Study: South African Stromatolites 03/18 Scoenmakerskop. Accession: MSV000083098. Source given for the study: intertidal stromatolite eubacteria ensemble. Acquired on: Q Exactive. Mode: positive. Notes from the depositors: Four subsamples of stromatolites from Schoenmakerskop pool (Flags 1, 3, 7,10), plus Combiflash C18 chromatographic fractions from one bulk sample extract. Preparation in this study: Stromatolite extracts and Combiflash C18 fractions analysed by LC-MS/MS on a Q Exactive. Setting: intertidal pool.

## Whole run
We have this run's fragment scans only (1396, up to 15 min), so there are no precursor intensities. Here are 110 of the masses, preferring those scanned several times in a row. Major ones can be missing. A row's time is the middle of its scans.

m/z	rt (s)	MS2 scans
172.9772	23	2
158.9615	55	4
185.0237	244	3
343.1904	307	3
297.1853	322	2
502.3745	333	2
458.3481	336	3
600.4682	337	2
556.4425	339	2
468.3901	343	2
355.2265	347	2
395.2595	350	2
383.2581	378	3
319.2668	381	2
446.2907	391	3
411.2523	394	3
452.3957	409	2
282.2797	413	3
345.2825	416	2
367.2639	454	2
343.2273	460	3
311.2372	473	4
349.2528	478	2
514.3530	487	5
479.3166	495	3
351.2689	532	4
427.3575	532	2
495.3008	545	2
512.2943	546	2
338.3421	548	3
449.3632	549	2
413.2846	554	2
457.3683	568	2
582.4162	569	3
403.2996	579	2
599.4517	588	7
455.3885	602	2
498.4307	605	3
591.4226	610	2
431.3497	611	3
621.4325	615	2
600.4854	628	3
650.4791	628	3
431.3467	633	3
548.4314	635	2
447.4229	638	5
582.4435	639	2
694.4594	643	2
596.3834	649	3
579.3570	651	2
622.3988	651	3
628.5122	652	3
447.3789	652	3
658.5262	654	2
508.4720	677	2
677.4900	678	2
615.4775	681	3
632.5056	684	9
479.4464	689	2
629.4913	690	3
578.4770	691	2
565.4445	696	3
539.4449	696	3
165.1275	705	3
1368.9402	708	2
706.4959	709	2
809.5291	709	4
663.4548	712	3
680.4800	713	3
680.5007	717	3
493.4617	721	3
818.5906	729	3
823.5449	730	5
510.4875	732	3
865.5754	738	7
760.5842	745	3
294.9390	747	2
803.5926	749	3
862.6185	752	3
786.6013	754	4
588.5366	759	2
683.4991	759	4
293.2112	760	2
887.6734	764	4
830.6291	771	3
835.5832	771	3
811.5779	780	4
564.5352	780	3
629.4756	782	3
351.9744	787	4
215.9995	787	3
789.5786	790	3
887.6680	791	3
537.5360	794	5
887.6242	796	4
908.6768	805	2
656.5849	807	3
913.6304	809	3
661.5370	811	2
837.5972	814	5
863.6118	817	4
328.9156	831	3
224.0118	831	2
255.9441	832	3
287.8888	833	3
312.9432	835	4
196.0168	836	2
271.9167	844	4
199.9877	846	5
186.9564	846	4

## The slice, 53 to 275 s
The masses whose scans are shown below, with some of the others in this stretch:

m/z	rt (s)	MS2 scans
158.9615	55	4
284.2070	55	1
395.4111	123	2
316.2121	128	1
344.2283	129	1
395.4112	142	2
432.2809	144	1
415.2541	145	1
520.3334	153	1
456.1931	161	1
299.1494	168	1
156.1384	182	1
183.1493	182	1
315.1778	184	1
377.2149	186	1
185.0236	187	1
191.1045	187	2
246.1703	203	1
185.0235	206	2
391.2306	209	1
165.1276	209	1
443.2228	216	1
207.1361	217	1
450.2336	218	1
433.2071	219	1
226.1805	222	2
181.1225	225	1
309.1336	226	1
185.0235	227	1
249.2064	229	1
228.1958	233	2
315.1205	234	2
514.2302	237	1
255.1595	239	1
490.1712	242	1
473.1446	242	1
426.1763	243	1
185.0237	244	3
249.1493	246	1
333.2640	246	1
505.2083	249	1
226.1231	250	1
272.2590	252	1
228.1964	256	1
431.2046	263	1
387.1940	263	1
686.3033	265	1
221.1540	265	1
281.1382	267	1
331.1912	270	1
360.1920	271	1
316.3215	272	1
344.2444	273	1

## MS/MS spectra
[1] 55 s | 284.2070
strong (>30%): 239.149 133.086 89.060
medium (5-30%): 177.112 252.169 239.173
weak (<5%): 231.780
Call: C12H30NO6+; most likely C12H26O6 as [M+NH4]+. No structure assigned.
Peak formulas, by exact mass: 89.060 = C4H9O2+; 133.086 = C6H13O3+; 239.149 = C10H23O6+ loss of C2H7N
Structure candidates for C12H26O6 [M+NH4]+, most likely first: 3,6,9,12,15-Pentaoxaheptadecan-1-ol, CCOCCOCCOCCOCCOCCO, p=51%; something else, p=49%

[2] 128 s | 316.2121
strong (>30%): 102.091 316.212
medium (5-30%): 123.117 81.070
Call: C16H30NO5+; most likely C16H29NO5 as [M+H]+. No structure assigned.
Peak formulas, by exact mass: 81.070 = C6H9+; 102.091 = C5H12NO+; 123.117 = C9H15+ loss of C7H15NO5; 316.212 = C16H30NO5+ (precursor)
Structure candidates for C16H29NO5 [M+H]+, most likely first: COC(=O)CCC(=O)OCCN1C(C)(C)CC(O)CC1(C)C, p=11%; CC1(C)CC(OC(=O)CCCC(=O)O)CC(C)(C)N1CCO (in silico), p=3%; COC(=O)CCC(=O)OC1CC(C)(C)N(CCO)C(C)(C)C1 (in silico), p=3%; something else, p=83%

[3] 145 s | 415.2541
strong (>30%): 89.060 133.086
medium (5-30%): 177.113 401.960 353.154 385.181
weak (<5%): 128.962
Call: Best structure, with high confidence: Nonaethylene glycol, OCCOCCOCCOCCOCCOCCOCCOCCOCCO (C18H38O10, [M+H]+). Class: Organooxygen compounds.
Peak formulas, by exact mass: 89.060 = C4H9O2+ (piece *CCOCCO); 133.086 = C6H13O3+ (piece *CCOCCOCCO); 177.113 = C8H17O4+ (piece *CCOCCOCCOCCO)
Structure candidates for C18H38O10 [M+H]+, most likely first: Nonaethylene glycol, OCCOCCOCCOCCOCCOCCOCCOCCOCCO, p=91%; something else, p=9%

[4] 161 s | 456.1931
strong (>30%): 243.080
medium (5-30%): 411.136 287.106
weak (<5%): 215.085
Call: Losses from the precursor: C2H7N to 411.136. Tentative formulas, best first: C22H31N3NaO4S+ 0.09.

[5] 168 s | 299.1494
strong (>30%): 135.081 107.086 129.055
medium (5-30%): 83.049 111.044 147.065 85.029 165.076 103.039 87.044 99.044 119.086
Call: C15H23O6+; most likely C15H22O6 as [M+H]+. No structure assigned.
Peak formulas, by exact mass: 83.049 = C5H7O+; 85.029 = C4H5O2+; 87.044 = C4H7O2+; 99.044 = C5H7O2+; 103.039 = C4H7O3+ loss of C11H16O3; 107.086 = C8H11+ loss of C7H12O6; 111.044 = C6H7O2+ loss of C9H16O4; 119.086 = C9H11+ loss of C6H12O6; 129.055 = C6H9O3+ loss of C9H14O3; 135.081 = C9H11O+ loss of C6H12O5; 147.065 = C6H11O4+ loss of C9H12O2; 165.076 = C6H13O5+ loss of C9H10O
Structure candidates for C15H22O6 [M+H]+, most likely first: Cc1ccc(C2OCC(O)C(C(O)C(O)CO)O2)cc1C, p=17%; Cc1ccc(C2OC(CO)C(O)C(C(O)CO)O2)cc1C, p=8%; Cc1ccc(C2OCC(O)C(C(O)C(O)CO)O2)c(C)c1, p=6%; something else, p=69%

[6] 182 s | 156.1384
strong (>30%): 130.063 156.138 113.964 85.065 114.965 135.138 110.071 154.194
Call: Tentative composition C9H18NO+.

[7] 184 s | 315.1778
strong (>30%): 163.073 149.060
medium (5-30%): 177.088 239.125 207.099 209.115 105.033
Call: Ion formula C12H23N6O4+; adduct and structure open. This ion alone may not settle the call.
Peak formulas, by exact mass: 105.033 = C7H5O+; 163.073 = C6H7N6+; 209.115 = C8H13N6O+ loss of C4H10O3; 239.125 = C9H15N6O2+ loss of C3H8O2

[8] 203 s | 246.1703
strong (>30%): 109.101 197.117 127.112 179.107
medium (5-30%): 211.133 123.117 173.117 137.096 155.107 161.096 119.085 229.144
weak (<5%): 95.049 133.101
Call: Ion formula C12H24NO4+; adduct and structure open. Class: Keto acids and derivatives.
Peak formulas, by exact mass: 95.049 = C6H7O+; 109.101 = C8H13+ loss of C4H11NO4; 119.085 = C9H11+; 123.117 = C9H15+ loss of C3H9NO4; 127.112 = C8H15O+ loss of C4H9NO3; 133.101 = C10H13+; 137.096 = C9H13O+; 155.107 = C9H15O2+ loss of C3H9NO2; 161.096 = C11H13O+; 173.117 = C9H17O3+ loss of C3H7NO; 179.107 = C11H15O2+; 197.117 = C11H17O3+; 211.133 = C12H19O3+ loss of H2O + NH3; 229.144 = C12H21O4+ loss of NH3

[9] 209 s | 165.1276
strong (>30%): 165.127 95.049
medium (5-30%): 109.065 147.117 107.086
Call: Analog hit: Cashmeran | CC1C(C)(C)C2=C(C(=O)CCC2)C1(C)C | [M+H]+ | delta -42.0470 | -C3H6. Likely C11H16O, observed as [M+H]+. Treat the relationship as a lead only.
Peak formulas, by exact mass: 95.049 = C6H7O+ loss of C5H10; 107.086 = C8H11+ loss of C3H6O; 109.065 = C7H9O+ loss of C4H8; 147.117 = C11H15+ loss of H2O; 165.127 = C11H17O+ (precursor)

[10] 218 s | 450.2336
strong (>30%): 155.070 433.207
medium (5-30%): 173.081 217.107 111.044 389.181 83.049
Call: Likely 1,4,7,14,17,20-hexaoxacyclohexacosane-8,13,21,26-tetrone, O=C1CCCCC(=O)OCCOCCOC(=O)CCCCC(=O)OCCOCCO1 (C20H32O10, [M+NH4]+). Class: Carboxylic acids and derivatives.
Peak formulas, by exact mass: 83.049 = C5H7O+; 111.044 = C6H7O2+; 155.070 = C8H11O3+; 173.081 = C8H13O4+; 217.107 = C10H17O5+; 389.181 = C18H29O9+ loss of C2H7NO; 433.207 = C20H33O10+ loss of NH3
Structure candidates for C20H32O10 [M+NH4]+, most likely first: 1,4,7,14,17,20-hexaoxacyclohexacosane-8,13,21,26-tetrone, O=C1CCCCC(=O)OCCOCCOC(=O)CCCCC(=O)OCCOCCO1, p=73%; something else, p=27%

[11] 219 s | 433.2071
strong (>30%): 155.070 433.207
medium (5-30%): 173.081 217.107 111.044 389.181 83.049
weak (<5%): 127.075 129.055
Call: Appears at about the same time as scan 10, and together they fit one molecule, C20H32O10, as [M+NH4]+ there and [M+H]+ here. That would make the ion C20H33O10+.
Peak formulas, by exact mass: 83.049 = C5H7O+; 111.044 = C6H7O2+; 127.075 = C7H11O2+; 129.055 = C6H9O3+; 155.070 = C8H11O3+; 173.081 = C8H13O4+; 217.107 = C10H17O5+; 389.181 = C18H29O9+ loss of C2H4O; 433.207 = C20H33O10+ (precursor)

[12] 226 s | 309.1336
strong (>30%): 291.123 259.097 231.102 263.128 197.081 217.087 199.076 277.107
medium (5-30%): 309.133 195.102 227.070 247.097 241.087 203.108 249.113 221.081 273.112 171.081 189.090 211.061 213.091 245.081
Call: C16H21O6+; most likely C16H20O6 as [M+H]+. No structure assigned.
Peak formulas, by exact mass: 171.081 = C12H11O+ loss of C4H10O5; 189.090 = C12H13O2+ loss of C4H8O4; 195.102 = C11H15O3+ loss of C5H6O3; 197.081 = C10H13O4+ loss of C6H8O2; 199.076 = C13H11O2+; 203.108 = C13H15O2+ loss of C3H6O4; 211.061 = C10H11O5+ loss of C6H10O; 213.091 = C14H13O2+; 217.087 = C13H13O3+ loss of C3H8O3; 221.081 = C12H13O4+ loss of C4H8O2; 227.070 = C14H11O3+; 231.102 = C14H15O3+ loss of C2H6O3; 241.087 = C15H13O3+; 245.081 = C14H13O4+; 247.097 = C14H15O4+ loss of C2H6O2; 249.113 = C14H17O4+ loss of C2H4O2; 259.097 = C15H15O4+; 263.128 = C15H19O4+ loss of CH2O2; 273.112 = C16H17O4+ loss of 2 H2O; 277.107 = C15H17O5+ loss of CH4O; 291.123 = C16H19O5+ loss of H2O; 309.133 = C16H21O6+ (precursor)

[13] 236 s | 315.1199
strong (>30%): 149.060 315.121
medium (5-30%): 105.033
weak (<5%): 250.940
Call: C16H20NaO5+; most likely C16H20O5 as [M+Na]+. No structure assigned. This scan alone may not settle the call.
Peak formulas, by exact mass: 105.033 = C7H5O+; 149.060 = C9H9O2+ loss of C7H11NaO3; 315.121 = C16H20NaO5+ (precursor)
Structure candidates for C16H20O5 [M+Na]+, most likely first: 2-[2-(2-prop-2-ynoxyethoxy)ethoxy]ethyl benzoate, C#CCOCCOCCOCCOC(=O)c1ccccc1, p=39%; something else, p=61%

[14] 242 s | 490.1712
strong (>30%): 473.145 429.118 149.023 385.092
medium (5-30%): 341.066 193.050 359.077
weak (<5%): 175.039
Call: C24H28NO10+; most likely C24H24O10 as [M+NH4]+. No structure assigned. Class: Carboxylic acids and derivatives.
Peak formulas, by exact mass: 149.023 = C8H5O3+; 175.039 = C10H7O3+; 193.050 = C10H9O4+; 341.066 = C18H13O7+ loss of C6H15NO3; 359.077 = C18H15O8+ loss of C6H13NO2; 385.092 = C20H17O8+ loss of C4H11NO2; 429.118 = C22H21O9+ loss of C2H7NO; 473.145 = C24H25O10+ loss of NH3
Structure candidates for C24H24O10 [M+NH4]+, most likely first: O=C1OCCOCCOC(=O)c2ccc(cc2)C(=O)OCCOCCOC(=O)c2ccc1cc2, p=22%; O=C1OCCOCCOC(=O)c2cccc(c2)C(=O)OCCOCCOC(=O)c2cccc1c2, p=13%; O=C1OCCOCCOC(=O)c2ccccc2C(=O)OCCOCCOC(=O)c2ccccc21, p=5%; something else, p=60%

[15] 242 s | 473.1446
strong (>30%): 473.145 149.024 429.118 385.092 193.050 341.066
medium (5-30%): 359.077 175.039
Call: Appears at about the same time as scan 14, and together they fit one molecule, C24H24O10, as [M+NH4]+ there and [M+H]+ here. The ion is then C24H25O10+.
Peak formulas, by exact mass: 149.024 = C8H5O3+; 175.039 = C10H7O3+; 193.050 = C10H9O4+; 341.066 = C18H13O7+ loss of C6H12O3; 359.077 = C18H15O8+ loss of C6H10O2; 385.092 = C20H17O8+ loss of C4H8O2; 429.118 = C22H21O9+ loss of C2H4O; 473.145 = C24H25O10+ (precursor)
Structure candidates for C24H24O10 [M+H]+, most likely first: O=C1OCCOCCOC(=O)c2ccc(cc2)C(=O)OCCOCCOC(=O)c2ccc1cc2, p=49%; O=C1OCCOCCOC(=O)c2cccc(c2)C(=O)OCCOCCOC(=O)c2cccc1c2, p=10%; O=C1OCCOCCOC(=O)c2ccccc2C(=O)OCCOCCOC(=O)c2ccccc21, p=5%; something else, p=36%

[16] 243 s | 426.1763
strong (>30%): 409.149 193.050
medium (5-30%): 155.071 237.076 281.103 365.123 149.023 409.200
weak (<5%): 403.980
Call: C20H28NO9+; most likely C20H24O9 as [M+NH4]+. No structure assigned.
Peak formulas, by exact mass: 149.023 = C8H5O3+; 155.071 = C8H11O3+; 193.050 = C10H9O4+; 237.076 = C12H13O5+ loss of C8H15NO4; 281.103 = C14H17O6+ loss of C6H11NO3; 365.123 = C18H21O8+ loss of C2H7NO; 409.149 = C20H25O9+ loss of NH3
Structure candidates for C20H24O9 [M+NH4]+, most likely first: O=C1CCCCC(=O)OCCOC(=O)c2cccc(c2)C(=O)OCCOCCO1, p=10%; O=C1CCCCC(=O)OCCOC(=O)c2ccccc2C(=O)OCCOCCO1, p=5%; something else, p=85%

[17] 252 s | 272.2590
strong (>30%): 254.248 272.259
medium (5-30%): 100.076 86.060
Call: C16H34NO2+; most likely C16H33NO2 as [M+H]+. No structure assigned.
Peak formulas, by exact mass: 86.060 = C4H8NO+ loss of C12H26O; 100.076 = C5H10NO+ loss of C11H24O; 254.248 = C16H32NO+ loss of H2O; 272.259 = C16H34NO2+ (precursor)
Structure candidates for C16H33NO2 [M+H]+, most likely first: CCCCCCCCCCCCN1CCOC(O)C1 (in silico), p=11%; something else, p=89%

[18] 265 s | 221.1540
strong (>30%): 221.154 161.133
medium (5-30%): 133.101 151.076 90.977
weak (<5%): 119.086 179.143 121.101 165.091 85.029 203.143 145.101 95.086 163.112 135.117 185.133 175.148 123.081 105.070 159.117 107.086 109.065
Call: Ion formula C14H21O2+; adduct and structure open.
Peak formulas, by exact mass: 85.029 = C4H5O2+ loss of C10H16; 95.086 = C7H11+ loss of C7H10O2; 105.070 = C8H9+ loss of C6H12O2; 107.086 = C8H11+ loss of C6H10O2; 109.065 = C7H9O+ loss of C7H12O; 119.086 = C9H11+ loss of C5H10O2; 123.081 = C8H11O+ loss of C6H10O; 133.101 = C10H13+ loss of C4H8O2; 135.117 = C10H15+ loss of C4H6O2; 145.101 = C11H13+ loss of C3H8O2; 151.076 = C9H11O2+ loss of C5H10; 159.117 = C12H15+ loss of C2H6O2; 161.133 = C12H17+ loss of C2H4O2; 163.112 = C11H15O+ loss of C3H6O; 165.091 = C10H13O2+ loss of C4H8; 175.148 = C13H19+ loss of CH2O2; 179.143 = C12H19O+ loss of C2H2O; 185.133 = C14H17+ loss of 2 H2O; 203.143 = C14H19O+ loss of H2O; 221.154 = C14H21O2+ (precursor)

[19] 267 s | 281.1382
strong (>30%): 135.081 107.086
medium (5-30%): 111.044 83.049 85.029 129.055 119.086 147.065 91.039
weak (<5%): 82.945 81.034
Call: Ion formula C15H21O5+; adduct and structure open.
Peak formulas, by exact mass: 81.034 = C5H5O+; 83.049 = C5H7O+ loss of C10H14O4; 85.029 = C4H5O2+ loss of C11H16O3; 91.039 = C3H7O3+ loss of C12H14O2; 107.086 = C8H11+ loss of C7H10O5; 111.044 = C6H7O2+ loss of C9H14O3; 119.086 = C9H11+ loss of C6H10O5; 129.055 = C6H9O3+ loss of C9H12O2; 135.081 = C9H11O+ loss of C6H10O4; 147.065 = C6H11O4+ loss of C9H10O
Structure candidates for C15H22O6 [M+H-H2O]+, most likely first: Cc1ccc(C2OC(CO)C(O)C(C(O)CO)O2)cc1C, p=9%; Cc1ccc(C2OCC(O)C(C(O)C(O)CO)O2)c(C)c1, p=5%; something else, p=86%

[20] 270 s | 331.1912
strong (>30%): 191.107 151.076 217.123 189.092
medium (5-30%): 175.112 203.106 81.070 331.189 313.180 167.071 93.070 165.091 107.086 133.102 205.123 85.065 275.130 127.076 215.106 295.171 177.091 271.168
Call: Ion formula C20H27O4+; adduct and structure open.
Peak formulas, by exact mass: 81.070 = C6H9+; 85.065 = C5H9O+; 93.070 = C7H9+; 107.086 = C8H11+; 127.076 = C7H11O2+; 133.102 = C10H13+ loss of C10H14O4; 151.076 = C9H11O2+ loss of C11H16O2; 165.091 = C10H13O2+ loss of C10H14O2; 167.071 = C9H11O3+ loss of C11H16O; 175.112 = C12H15O+ loss of C8H12O3; 177.091 = C11H13O2+ loss of C9H14O2; 189.092 = C12H13O2+ loss of C8H14O2; 191.107 = C12H15O2+ loss of C8H12O2; 203.106 = C13H15O2+ loss of C7H12O2; 205.123 = C13H17O2+ loss of C7H10O2; 215.106 = C14H15O2+ loss of C6H12O2; 217.123 = C14H17O2+ loss of C6H10O2; 271.168 = C18H23O2+ loss of C2H4O2; 295.171 = C20H23O2+ loss of 2 H2O; 313.180 = C20H25O3+ loss of H2O; 331.189 = C20H27O4+ (precursor)

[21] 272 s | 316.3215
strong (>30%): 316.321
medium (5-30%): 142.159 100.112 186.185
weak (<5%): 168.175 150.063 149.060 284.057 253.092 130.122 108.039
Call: C19H42NO2+; most likely C19H41NO2 as [M+H]+. No structure assigned.
Peak formulas, by exact mass: 100.112 = C6H14N+; 130.122 = C7H16NO+ loss of C12H26O; 142.159 = C9H20N+ loss of C10H22O2; 168.175 = C11H22N+; 186.185 = C11H24NO+ loss of C8H18O; 316.321 = C19H42NO2+ (precursor)
Structure candidates for C19H41NO2 [M+H]+, most likely first: 1-(dibutylamino)-3-octoxypropan-2-ol, CCCCCCCCOCC(O)CN(CCCC)CCCC, p=41%; something else, p=59%

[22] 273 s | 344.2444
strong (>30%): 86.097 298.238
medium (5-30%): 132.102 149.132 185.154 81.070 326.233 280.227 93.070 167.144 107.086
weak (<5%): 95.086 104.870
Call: C18H34NO5+; most likely C18H33NO5 as [M+H]+. No structure assigned. Class: Carboxylic acids and derivatives.
Peak formulas, by exact mass: 81.070 = C6H9+; 86.097 = C5H12N+; 93.070 = C7H9+; 95.086 = C7H11+; 107.086 = C8H11+; 132.102 = C6H14NO2+; 149.132 = C11H17+ loss of C7H17NO5; 167.144 = C11H19O+ loss of C7H15NO4; 185.154 = C11H21O2+ loss of C7H13NO3; 280.227 = C17H30NO2+ loss of CH2O2 + H2O; 298.238 = C17H32NO3+ loss of CH2O2; 326.233 = C18H32NO4+ loss of H2O

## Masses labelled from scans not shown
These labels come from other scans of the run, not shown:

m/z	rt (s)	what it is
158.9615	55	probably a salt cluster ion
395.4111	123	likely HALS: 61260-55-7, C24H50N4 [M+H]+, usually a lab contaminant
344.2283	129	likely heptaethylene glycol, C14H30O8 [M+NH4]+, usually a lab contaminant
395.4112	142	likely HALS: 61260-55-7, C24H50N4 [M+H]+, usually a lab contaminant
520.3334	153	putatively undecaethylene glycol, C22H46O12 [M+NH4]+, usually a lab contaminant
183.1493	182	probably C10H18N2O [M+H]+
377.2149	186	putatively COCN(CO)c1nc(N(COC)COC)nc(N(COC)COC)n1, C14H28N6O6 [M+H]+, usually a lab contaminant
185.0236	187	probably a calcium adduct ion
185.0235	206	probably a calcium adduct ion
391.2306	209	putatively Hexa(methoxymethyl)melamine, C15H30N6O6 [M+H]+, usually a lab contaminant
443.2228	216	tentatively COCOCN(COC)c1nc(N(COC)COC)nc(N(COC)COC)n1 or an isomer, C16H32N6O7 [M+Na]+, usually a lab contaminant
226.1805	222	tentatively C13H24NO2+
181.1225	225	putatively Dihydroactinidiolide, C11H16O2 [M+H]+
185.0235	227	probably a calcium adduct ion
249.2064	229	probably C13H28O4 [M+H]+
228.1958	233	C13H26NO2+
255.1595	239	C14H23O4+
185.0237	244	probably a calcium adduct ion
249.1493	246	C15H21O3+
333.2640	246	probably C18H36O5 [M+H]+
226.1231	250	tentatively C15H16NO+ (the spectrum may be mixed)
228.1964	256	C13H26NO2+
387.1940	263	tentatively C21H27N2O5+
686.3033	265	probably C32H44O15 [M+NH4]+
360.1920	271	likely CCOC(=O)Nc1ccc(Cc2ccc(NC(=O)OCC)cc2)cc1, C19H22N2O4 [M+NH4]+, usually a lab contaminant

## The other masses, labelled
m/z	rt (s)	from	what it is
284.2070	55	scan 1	probably C12H26O6 [M+NH4]+
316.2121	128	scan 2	probably C16H29NO5 [M+H]+
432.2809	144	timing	probably [M+NH4]+ of the molecule that gives 415.2541 (Nonaethylene glycol), usually a lab contaminant
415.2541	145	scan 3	Nonaethylene glycol, C18H38O10 [M+H]+, usually a lab contaminant
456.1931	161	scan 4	not assigned
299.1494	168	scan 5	probably C15H22O6 [M+H]+
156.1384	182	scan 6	tentatively C9H18NO+
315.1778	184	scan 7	probably C12H23N6O4+
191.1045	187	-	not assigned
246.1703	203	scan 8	C12H24NO4+
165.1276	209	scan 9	probably C11H16O [M+H]+
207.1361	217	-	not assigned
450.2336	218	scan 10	likely 1,4,7,14,17,20-hexaoxacyclohexacosane-8,13,21,26-tetrone, C20H32O10 [M+NH4]+, usually a lab contaminant
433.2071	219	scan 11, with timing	probably [M+H]+ of the molecule that gives 450.2336 (C20H32O10), usually a lab contaminant
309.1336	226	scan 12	probably C16H20O6 [M+H]+
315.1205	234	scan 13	probably C16H20O5 [M+Na]+
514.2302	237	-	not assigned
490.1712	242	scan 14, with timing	probably [M+NH4]+ of the molecule that gives 473.1446 (C24H24O10)
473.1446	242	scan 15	probably C24H24O10 [M+H]+
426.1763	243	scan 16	probably C20H24O9 [M+NH4]+
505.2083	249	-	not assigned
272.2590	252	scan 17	probably C16H33NO2 [M+H]+
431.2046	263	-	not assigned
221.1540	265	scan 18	C14H21O2+
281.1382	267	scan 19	C15H21O5+
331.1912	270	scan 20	C20H27O4+
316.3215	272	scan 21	probably C19H41NO2 [M+H]+
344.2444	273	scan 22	probably C18H33NO5 [M+H]+

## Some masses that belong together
- At 145 s, 2 masses probably come from one molecule, Nonaethylene glycol (C18H38O10), usually a lab contaminant: 415.2541 [M+H]+ and 432.2809 [M+NH4]+.
- At 218 s, 2 masses probably come from one molecule, likely 1,4,7,14,17,20-hexaoxacyclohexacosane-8,13,21,26-tetrone (C20H32O10), usually a lab contaminant: 450.2336 [M+NH4]+ and 433.2071 [M+H]+.
- At 242 s, 2 masses probably come from one molecule, C24H24O10: 473.1446 [M+H]+ and 490.1712 [M+NH4]+.